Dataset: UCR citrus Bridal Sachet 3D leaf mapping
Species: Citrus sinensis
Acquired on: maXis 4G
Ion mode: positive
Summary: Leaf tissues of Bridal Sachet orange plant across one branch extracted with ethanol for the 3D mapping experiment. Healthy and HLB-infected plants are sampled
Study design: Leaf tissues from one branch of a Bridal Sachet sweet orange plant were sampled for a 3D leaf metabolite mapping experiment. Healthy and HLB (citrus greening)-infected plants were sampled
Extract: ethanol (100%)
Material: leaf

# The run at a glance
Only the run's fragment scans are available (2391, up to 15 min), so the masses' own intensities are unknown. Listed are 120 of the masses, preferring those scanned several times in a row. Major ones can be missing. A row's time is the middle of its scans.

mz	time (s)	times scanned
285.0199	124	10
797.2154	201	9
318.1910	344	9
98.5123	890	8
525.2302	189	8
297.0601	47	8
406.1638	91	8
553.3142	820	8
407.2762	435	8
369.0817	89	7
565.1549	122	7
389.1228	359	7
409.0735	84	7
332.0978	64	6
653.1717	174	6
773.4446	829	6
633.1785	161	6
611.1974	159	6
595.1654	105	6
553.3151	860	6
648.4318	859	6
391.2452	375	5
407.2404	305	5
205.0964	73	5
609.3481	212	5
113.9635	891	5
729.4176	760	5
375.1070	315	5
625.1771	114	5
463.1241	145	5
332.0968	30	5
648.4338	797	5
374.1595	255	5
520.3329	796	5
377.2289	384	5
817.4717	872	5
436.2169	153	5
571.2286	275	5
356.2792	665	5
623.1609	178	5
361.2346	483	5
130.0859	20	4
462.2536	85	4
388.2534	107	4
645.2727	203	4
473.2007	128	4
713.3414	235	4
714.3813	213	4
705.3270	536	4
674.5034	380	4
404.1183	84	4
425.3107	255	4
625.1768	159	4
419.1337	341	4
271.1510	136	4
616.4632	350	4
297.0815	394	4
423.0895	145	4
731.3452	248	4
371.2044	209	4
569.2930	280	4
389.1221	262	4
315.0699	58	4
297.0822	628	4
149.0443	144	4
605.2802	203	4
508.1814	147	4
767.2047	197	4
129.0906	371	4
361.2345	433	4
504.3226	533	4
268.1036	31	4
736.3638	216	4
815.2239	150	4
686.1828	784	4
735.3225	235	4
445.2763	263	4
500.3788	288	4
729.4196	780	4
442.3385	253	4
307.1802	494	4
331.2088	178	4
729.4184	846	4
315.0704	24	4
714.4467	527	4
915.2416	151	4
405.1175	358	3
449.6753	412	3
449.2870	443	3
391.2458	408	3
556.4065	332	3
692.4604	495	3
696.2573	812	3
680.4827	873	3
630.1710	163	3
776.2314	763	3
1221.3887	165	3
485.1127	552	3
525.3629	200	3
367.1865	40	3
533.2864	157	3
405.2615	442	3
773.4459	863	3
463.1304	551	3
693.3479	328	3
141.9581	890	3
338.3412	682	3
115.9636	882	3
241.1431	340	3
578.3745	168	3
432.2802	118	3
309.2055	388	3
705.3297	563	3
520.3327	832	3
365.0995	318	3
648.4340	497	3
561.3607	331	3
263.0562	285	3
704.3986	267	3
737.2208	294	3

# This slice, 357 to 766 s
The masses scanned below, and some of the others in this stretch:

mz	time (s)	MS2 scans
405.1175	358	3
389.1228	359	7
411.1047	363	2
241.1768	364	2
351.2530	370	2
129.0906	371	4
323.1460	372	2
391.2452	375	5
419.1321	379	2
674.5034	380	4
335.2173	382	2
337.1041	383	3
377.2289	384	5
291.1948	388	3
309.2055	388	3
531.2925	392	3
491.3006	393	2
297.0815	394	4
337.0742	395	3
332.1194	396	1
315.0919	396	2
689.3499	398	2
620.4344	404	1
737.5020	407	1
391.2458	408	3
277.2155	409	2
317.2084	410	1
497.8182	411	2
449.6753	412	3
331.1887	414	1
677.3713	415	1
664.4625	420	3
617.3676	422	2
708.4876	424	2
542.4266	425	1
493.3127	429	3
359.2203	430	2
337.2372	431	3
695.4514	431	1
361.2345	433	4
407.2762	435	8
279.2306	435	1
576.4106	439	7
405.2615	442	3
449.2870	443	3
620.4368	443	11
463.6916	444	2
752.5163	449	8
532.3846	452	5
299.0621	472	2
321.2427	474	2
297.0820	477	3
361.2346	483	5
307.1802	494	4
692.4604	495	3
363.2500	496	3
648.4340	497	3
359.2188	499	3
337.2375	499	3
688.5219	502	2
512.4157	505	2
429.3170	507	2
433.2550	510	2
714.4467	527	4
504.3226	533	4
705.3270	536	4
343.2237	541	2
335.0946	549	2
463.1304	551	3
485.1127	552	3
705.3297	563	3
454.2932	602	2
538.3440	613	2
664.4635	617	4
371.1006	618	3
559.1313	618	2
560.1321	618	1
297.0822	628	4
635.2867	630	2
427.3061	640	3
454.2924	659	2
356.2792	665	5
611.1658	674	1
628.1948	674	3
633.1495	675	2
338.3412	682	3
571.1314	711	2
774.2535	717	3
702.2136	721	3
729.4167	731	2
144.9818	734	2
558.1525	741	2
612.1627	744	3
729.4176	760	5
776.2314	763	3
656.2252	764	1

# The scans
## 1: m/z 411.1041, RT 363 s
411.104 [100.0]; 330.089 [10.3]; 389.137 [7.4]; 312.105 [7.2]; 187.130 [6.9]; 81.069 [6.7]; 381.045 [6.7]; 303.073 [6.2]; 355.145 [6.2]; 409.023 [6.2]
Ion formula probably C20H20NaO8+. A better scan would help confirm this.

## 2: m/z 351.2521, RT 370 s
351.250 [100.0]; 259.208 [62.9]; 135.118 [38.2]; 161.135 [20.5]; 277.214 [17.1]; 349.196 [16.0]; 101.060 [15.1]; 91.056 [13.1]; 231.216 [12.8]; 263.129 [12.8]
Ion formula probably C21H35O4+.

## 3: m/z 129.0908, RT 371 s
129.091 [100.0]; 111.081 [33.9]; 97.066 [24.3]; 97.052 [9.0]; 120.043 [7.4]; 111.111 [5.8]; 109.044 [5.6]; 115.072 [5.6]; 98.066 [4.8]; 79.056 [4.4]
Likely formula C7H12O2 ([M+H]+, ion C7H13O2+). A better scan would help confirm this.
Annotated peaks: 129.091 C7H13O2+ precursor | 111.081 C7H11O+ (H2O lost) | 97.066 C6H9O+ (CH4O lost)
Ranked candidates for C7H12O2 [M+H]+: 4-methoxycyclohex-3-en-1-ol, COC1=CCC(O)CC1 12% | 2-methoxycyclohex-2-en-1-ol, COC1=CCCCC1O 7% | CC1CCC(=O)OC1C 5% | not listed 76%

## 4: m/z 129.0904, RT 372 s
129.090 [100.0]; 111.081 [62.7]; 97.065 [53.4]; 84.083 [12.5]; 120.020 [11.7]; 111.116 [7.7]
Ion formula C7H13O2+; adduct and structure open. A better scan would help confirm this.
Annotated peaks: 129.090 C7H13O2+ precursor | 111.081 C7H11O+ (H2O lost) | 97.065 C6H9O+ (CH4O lost)
Ranked candidates for C7H12O2 [M+H]+: Methyl (Z)-3-hexenoate, CCC=CCC(=O)OC 21% | 4-Methoxycyclohexanone, COC1CCC(=O)CC1 4% | 2-methoxycyclohexanone, COC1CCCCC1=O 4% | 5-methoxy-4-methylpent-4-en-2-one, COC=C(C)CC(C)=O 3% | 5-methoxyhex-5-en-2-one, C=C(CCC(C)=O)OC 3% | not listed 65%

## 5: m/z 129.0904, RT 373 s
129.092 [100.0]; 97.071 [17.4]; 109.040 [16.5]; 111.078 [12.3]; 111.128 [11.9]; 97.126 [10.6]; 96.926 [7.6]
Likely formula C7H12O2 ([M+H]+, ion C7H13O2+).

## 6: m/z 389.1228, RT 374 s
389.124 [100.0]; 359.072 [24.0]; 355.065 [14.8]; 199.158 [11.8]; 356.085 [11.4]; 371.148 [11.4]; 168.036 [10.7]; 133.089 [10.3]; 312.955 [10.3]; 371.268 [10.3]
Ion formula probably C20H21O8+. A better scan would help confirm this.

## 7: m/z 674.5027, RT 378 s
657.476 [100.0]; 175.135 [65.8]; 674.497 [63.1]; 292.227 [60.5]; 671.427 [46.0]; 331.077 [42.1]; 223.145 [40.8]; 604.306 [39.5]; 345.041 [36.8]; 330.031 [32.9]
Ion formula C33H72NO12+; adduct and structure open. This ion alone may not settle the call.

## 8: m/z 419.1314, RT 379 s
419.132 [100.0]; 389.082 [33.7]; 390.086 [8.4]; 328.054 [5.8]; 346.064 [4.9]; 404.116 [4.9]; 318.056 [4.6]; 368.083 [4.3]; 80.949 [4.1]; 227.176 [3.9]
Ion formula probably C21H23O9+.
Annotated peaks: 419.132 C21H23O9+ precursor | 389.082 C19H17O9+ (C2H6 lost)

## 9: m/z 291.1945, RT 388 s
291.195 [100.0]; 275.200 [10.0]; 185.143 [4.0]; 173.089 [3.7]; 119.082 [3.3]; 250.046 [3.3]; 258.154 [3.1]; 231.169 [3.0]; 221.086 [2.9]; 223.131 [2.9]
Ion formula C18H27O3+; adduct and structure open. A better scan would help confirm this.

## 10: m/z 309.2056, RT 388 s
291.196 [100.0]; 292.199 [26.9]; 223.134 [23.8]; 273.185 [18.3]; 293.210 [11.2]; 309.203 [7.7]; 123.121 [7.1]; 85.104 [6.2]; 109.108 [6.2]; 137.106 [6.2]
Ion formula probably C18H29O4+.
Annotated peaks: 309.203 C18H29O4+ precursor | 291.196 C18H27O3+ (H2O lost) | 273.185 C18H25O2+ (2 H2O lost) | 223.134 C13H19O3+ (C5H10O lost)

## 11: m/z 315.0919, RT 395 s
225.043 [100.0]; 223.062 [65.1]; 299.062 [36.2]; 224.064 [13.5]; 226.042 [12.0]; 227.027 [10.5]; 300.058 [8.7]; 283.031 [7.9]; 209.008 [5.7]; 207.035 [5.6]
Reads as siloxane background ion.

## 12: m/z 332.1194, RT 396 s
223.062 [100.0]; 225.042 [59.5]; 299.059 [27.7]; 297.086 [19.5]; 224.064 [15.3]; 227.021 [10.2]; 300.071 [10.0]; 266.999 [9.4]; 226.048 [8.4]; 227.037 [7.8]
Reads as siloxane background ion.

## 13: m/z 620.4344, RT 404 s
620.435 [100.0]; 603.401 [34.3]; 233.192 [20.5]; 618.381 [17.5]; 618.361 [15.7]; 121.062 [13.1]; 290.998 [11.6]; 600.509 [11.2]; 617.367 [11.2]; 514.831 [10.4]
Ion formula C32H62NO10+; adduct and structure open. A better scan would help confirm this.

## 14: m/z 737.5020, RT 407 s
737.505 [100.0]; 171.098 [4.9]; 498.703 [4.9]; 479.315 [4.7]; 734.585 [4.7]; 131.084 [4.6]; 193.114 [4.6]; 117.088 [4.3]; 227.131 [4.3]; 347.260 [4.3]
Ion formula probably C36H74NaO13+. This ion alone may not settle the call.

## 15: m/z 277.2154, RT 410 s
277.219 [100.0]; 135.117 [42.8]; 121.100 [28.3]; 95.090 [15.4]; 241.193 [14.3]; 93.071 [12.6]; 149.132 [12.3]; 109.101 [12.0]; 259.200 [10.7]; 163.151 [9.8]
Mass differences fit 2 H2O to 241.193. Fragments with one fitting formula: 135.117 C10H15+, 109.101 C8H13+.

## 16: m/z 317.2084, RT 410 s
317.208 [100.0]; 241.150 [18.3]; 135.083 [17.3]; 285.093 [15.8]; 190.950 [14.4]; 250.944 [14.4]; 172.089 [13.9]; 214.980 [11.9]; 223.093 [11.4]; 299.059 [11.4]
Ion formula probably C20H29O3+. A better scan would help confirm this. Some main peaks are unassigned, so the spectrum may be mixed.

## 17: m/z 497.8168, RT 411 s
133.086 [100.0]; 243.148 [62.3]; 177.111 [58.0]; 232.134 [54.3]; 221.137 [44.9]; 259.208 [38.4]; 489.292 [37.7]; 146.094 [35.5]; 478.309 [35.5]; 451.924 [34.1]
Not annotated.

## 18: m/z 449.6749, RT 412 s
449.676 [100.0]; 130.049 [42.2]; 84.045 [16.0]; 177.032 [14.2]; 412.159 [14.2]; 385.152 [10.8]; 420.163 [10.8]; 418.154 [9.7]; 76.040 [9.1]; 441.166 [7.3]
Fragments with one fitting formula: 84.045 C4H6NO+, 76.040 C2H6NO2+.

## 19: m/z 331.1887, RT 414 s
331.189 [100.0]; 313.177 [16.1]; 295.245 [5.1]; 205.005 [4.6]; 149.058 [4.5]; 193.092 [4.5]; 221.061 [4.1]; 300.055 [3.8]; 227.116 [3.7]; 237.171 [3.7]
Ion formula probably C20H27O4+. A better scan would help confirm this.

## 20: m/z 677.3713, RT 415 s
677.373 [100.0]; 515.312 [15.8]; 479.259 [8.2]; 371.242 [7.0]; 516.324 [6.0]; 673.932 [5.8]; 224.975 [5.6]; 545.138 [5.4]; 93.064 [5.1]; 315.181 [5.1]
Ion formula probably C31H58NaO14+. This ion alone may not settle the call.

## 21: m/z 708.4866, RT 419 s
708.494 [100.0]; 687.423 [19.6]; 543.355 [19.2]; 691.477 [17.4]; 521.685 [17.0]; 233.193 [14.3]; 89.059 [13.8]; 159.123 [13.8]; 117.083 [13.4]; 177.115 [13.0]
Ion formula C36H70NO12+; adduct and structure open. A better scan would help confirm this.

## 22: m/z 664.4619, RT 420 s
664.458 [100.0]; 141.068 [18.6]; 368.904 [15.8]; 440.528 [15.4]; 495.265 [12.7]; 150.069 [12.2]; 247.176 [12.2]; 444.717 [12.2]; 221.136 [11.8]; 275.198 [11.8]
Ion formula C34H66NO11+; adduct and structure open. A better scan would help confirm this.

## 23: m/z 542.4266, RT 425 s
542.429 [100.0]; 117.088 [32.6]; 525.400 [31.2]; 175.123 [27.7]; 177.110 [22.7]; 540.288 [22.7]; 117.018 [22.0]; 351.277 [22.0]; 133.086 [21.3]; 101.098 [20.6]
Ion formula probably C27H60NO9+. This spectrum alone may not be enough to confirm it. Some main peaks are unassigned, so the spectrum may be mixed.

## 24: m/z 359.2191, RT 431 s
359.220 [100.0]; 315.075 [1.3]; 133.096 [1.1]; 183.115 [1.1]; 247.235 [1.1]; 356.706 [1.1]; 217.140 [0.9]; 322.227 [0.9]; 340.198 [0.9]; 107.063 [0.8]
Ion formula probably C22H31O4+. A better scan would help confirm this.

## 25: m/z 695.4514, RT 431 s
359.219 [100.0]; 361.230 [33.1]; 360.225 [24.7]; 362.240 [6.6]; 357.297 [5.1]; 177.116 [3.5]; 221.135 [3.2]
Ion formula probably C40H64NaO8+.
Annotated peaks: 357.297 C21H41O4+

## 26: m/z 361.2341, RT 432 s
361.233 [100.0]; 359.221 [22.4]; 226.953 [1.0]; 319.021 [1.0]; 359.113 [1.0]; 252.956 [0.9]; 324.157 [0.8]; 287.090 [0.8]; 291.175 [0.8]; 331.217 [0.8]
Ion formula probably C20H34NaO4+. A better scan would help confirm this.

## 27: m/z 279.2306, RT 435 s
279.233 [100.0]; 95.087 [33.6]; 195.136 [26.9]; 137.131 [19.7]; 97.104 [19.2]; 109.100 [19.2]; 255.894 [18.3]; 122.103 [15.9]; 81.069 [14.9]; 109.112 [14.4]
Ion formula probably C18H31O2+.

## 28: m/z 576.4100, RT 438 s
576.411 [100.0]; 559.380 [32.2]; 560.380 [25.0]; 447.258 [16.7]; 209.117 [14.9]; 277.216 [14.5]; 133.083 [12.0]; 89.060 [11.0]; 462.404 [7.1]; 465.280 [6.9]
Ion formula C30H58NO9+; adduct and structure open. A better scan would help confirm this.
Annotated peaks: 576.411 C30H58NO9+ precursor | 560.380 C29H54NO9+ (CH4 lost) | 559.380 C30H55O9+ (NH3 lost) | 447.258 C22H39O9+ | 277.216 C18H29O2+ | 209.117 C12H17O3+ | 89.060 C4H9O2+

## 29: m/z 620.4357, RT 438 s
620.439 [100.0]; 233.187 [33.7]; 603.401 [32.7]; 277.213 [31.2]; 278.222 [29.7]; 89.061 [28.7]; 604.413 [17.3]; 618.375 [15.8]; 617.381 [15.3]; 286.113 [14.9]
Ion formula probably C32H62NO10+. A better scan would help confirm this.

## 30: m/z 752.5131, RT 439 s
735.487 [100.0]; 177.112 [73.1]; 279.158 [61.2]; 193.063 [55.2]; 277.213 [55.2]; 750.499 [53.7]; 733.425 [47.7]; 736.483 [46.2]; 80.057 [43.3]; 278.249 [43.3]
Ion formula probably C38H74NO13+. A better scan would help confirm this.

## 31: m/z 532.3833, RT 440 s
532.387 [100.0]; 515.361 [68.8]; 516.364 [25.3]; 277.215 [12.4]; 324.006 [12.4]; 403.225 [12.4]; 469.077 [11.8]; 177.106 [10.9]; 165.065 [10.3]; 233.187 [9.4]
Ion formula C28H54NO8+; adduct and structure open. A better scan would help confirm this.

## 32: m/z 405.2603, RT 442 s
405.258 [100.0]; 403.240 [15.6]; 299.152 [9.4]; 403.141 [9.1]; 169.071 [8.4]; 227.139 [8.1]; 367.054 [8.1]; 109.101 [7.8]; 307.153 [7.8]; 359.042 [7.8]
Ion formula probably C22H38NaO5+. This ion alone may not settle the call.

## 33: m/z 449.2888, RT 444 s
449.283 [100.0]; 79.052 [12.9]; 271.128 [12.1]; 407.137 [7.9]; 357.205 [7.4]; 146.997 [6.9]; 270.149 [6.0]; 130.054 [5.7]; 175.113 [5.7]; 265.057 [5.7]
Ion formula probably C24H42NaO6+. This ion alone may not settle the call.

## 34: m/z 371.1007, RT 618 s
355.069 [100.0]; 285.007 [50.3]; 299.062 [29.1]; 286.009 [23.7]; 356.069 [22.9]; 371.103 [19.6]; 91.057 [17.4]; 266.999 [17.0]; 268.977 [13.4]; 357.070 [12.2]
Reads as siloxane background ion.

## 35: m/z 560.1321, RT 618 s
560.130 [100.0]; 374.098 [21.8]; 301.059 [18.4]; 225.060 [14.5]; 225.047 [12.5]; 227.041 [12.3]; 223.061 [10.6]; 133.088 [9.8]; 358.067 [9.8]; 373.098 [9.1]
Formula candidates: C33H22NO8+ 0.09.

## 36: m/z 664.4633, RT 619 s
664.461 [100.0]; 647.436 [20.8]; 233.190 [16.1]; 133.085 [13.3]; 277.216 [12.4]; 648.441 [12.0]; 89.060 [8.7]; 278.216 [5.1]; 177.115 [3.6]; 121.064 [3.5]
Tentatively Oxtoxynol-10, CC(C)(C)CC(C)(C)c1ccc(OCCOCCOCCOCCOCCOCCOCCOCCOCCOCCO)cc1 (C34H62O11, [M+NH4]+). Class: Benzene and substituted derivatives.
Annotated peaks: 664.461 C34H66NO11+ precursor | 647.436 C34H63O11+ (NH3 lost) | 277.216 C18H29O2+ | 233.190 C16H25O+ | 133.085 C6H13O3+ | 121.064 C8H9O+ | 89.060 C4H9O2+
Ranked candidates for C34H62O11 [M+NH4]+: Oxtoxynol-10, CC(C)(C)CC(C)(C)c1ccc(OCCOCCOCCOCCOCCOCCOCCOCCOCCOCCO)cc1 58% | CCCCCCCCc1ccc(OCCOCCOCCOCCOCCOCCOCCOCCOCCOCCO)cc1 10% | CCCCCC(C)(C)c1ccc(OCCOCCOCCOCCOCCOCCOCCOCCOCCOCCO)cc1 4% | not listed 28%

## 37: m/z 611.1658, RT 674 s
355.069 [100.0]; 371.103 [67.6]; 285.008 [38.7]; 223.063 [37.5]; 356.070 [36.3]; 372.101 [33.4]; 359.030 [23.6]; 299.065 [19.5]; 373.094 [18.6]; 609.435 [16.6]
Reads as siloxane background ion.

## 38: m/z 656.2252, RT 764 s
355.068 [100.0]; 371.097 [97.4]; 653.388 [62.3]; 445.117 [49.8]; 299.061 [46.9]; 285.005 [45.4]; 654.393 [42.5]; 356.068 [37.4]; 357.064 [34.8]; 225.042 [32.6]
Reads as siloxane background ion. A better scan would help confirm this.

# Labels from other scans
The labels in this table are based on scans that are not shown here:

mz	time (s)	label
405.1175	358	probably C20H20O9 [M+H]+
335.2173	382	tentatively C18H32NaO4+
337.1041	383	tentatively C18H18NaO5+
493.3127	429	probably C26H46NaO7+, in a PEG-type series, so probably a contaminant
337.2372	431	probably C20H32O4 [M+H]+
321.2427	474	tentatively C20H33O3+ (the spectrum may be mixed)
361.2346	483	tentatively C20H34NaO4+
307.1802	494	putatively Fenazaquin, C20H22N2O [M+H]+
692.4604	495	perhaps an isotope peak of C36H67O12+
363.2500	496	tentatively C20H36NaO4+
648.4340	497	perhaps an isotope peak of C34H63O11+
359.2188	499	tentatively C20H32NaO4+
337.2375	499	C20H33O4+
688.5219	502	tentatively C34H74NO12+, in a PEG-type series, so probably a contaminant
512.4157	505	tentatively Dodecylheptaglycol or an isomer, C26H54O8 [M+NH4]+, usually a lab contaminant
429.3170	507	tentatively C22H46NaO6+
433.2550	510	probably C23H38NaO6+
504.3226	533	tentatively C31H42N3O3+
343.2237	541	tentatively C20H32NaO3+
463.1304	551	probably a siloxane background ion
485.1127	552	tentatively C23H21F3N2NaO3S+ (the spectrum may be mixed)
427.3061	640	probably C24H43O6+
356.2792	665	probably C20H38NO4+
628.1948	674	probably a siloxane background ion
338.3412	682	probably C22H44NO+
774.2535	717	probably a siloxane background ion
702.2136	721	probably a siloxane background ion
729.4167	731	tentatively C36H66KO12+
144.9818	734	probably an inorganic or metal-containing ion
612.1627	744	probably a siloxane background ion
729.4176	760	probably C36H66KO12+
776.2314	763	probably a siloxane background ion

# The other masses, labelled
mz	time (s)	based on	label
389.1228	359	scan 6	tentatively C20H21O8+
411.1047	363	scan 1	tentatively C20H20NaO8+
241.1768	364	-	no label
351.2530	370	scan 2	tentatively C21H35O4+
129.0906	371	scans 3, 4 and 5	probably C7H12O2 [M+H]+
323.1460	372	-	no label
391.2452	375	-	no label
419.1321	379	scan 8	tentatively C21H23O9+
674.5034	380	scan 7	probably C33H72NO12+
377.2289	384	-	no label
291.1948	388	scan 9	probably C18H27O3+
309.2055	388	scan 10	tentatively C18H29O4+
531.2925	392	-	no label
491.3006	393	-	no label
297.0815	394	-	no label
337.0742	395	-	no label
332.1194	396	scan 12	probably a siloxane background ion
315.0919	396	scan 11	probably a siloxane background ion
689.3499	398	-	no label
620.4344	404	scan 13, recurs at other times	probably C32H62NO10+ (perhaps background, or a peak's tail)
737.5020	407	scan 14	tentatively C36H74NaO13+
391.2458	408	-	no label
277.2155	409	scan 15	no label
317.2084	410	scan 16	tentatively C20H29O3+ (the spectrum may be mixed), in a PEG-type series, so probably a contaminant
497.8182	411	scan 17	no label
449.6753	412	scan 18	no label
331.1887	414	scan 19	tentatively C20H27O4+
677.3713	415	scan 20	tentatively C31H58NaO14+
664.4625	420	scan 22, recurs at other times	probably C34H66NO11+ (perhaps background, or a peak's tail)
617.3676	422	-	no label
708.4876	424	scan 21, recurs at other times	probably C36H70NO12+ (perhaps background, or a peak's tail)
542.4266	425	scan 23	tentatively C27H60NO9+ (the spectrum may be mixed)
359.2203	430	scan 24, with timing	tentatively C22H31O4+, though it may just be [M+Na]+ of the molecule that gives 337.2372 (C20H32O4)
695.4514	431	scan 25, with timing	probably [2M+Na]+ of the molecule that gives 337.2372 (C20H32O4)
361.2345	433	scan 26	tentatively C20H34NaO4+, in a PEG-type series, so probably a contaminant
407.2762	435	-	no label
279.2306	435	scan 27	tentatively C18H31O2+
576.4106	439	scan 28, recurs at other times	probably C30H58NO9+ (perhaps background, or a peak's tail)
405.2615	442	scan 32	tentatively C22H38NaO5+, in a PEG-type series, so probably a contaminant
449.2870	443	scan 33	tentatively C24H42NaO6+, in a PEG-type series, so probably a contaminant
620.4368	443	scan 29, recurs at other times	tentatively C32H62NO10+ (perhaps background, or a peak's tail)
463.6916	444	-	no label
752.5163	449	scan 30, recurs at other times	tentatively C38H74NO13+ (perhaps background, or a peak's tail)
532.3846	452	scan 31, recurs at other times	probably C28H54NO8+ (perhaps background, or a peak's tail)
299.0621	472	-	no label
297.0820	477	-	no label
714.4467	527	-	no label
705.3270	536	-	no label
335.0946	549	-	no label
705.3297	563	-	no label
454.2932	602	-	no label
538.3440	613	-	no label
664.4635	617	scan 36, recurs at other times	tentatively Oxtoxynol-10, C34H62O11 [M+NH4]+, usually a lab contaminant (perhaps background, or a peak's tail)
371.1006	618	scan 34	probably a siloxane background ion
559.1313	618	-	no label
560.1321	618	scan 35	no label
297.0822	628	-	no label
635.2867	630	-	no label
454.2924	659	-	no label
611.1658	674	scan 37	probably a siloxane background ion
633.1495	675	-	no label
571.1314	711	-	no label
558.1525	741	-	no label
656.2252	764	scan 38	probably a siloxane background ion

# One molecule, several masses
- At 431 s, 2 masses probably come from one molecule, C20H32O4: 337.2372 [M+H]+ and 695.4514 [2M+Na]+.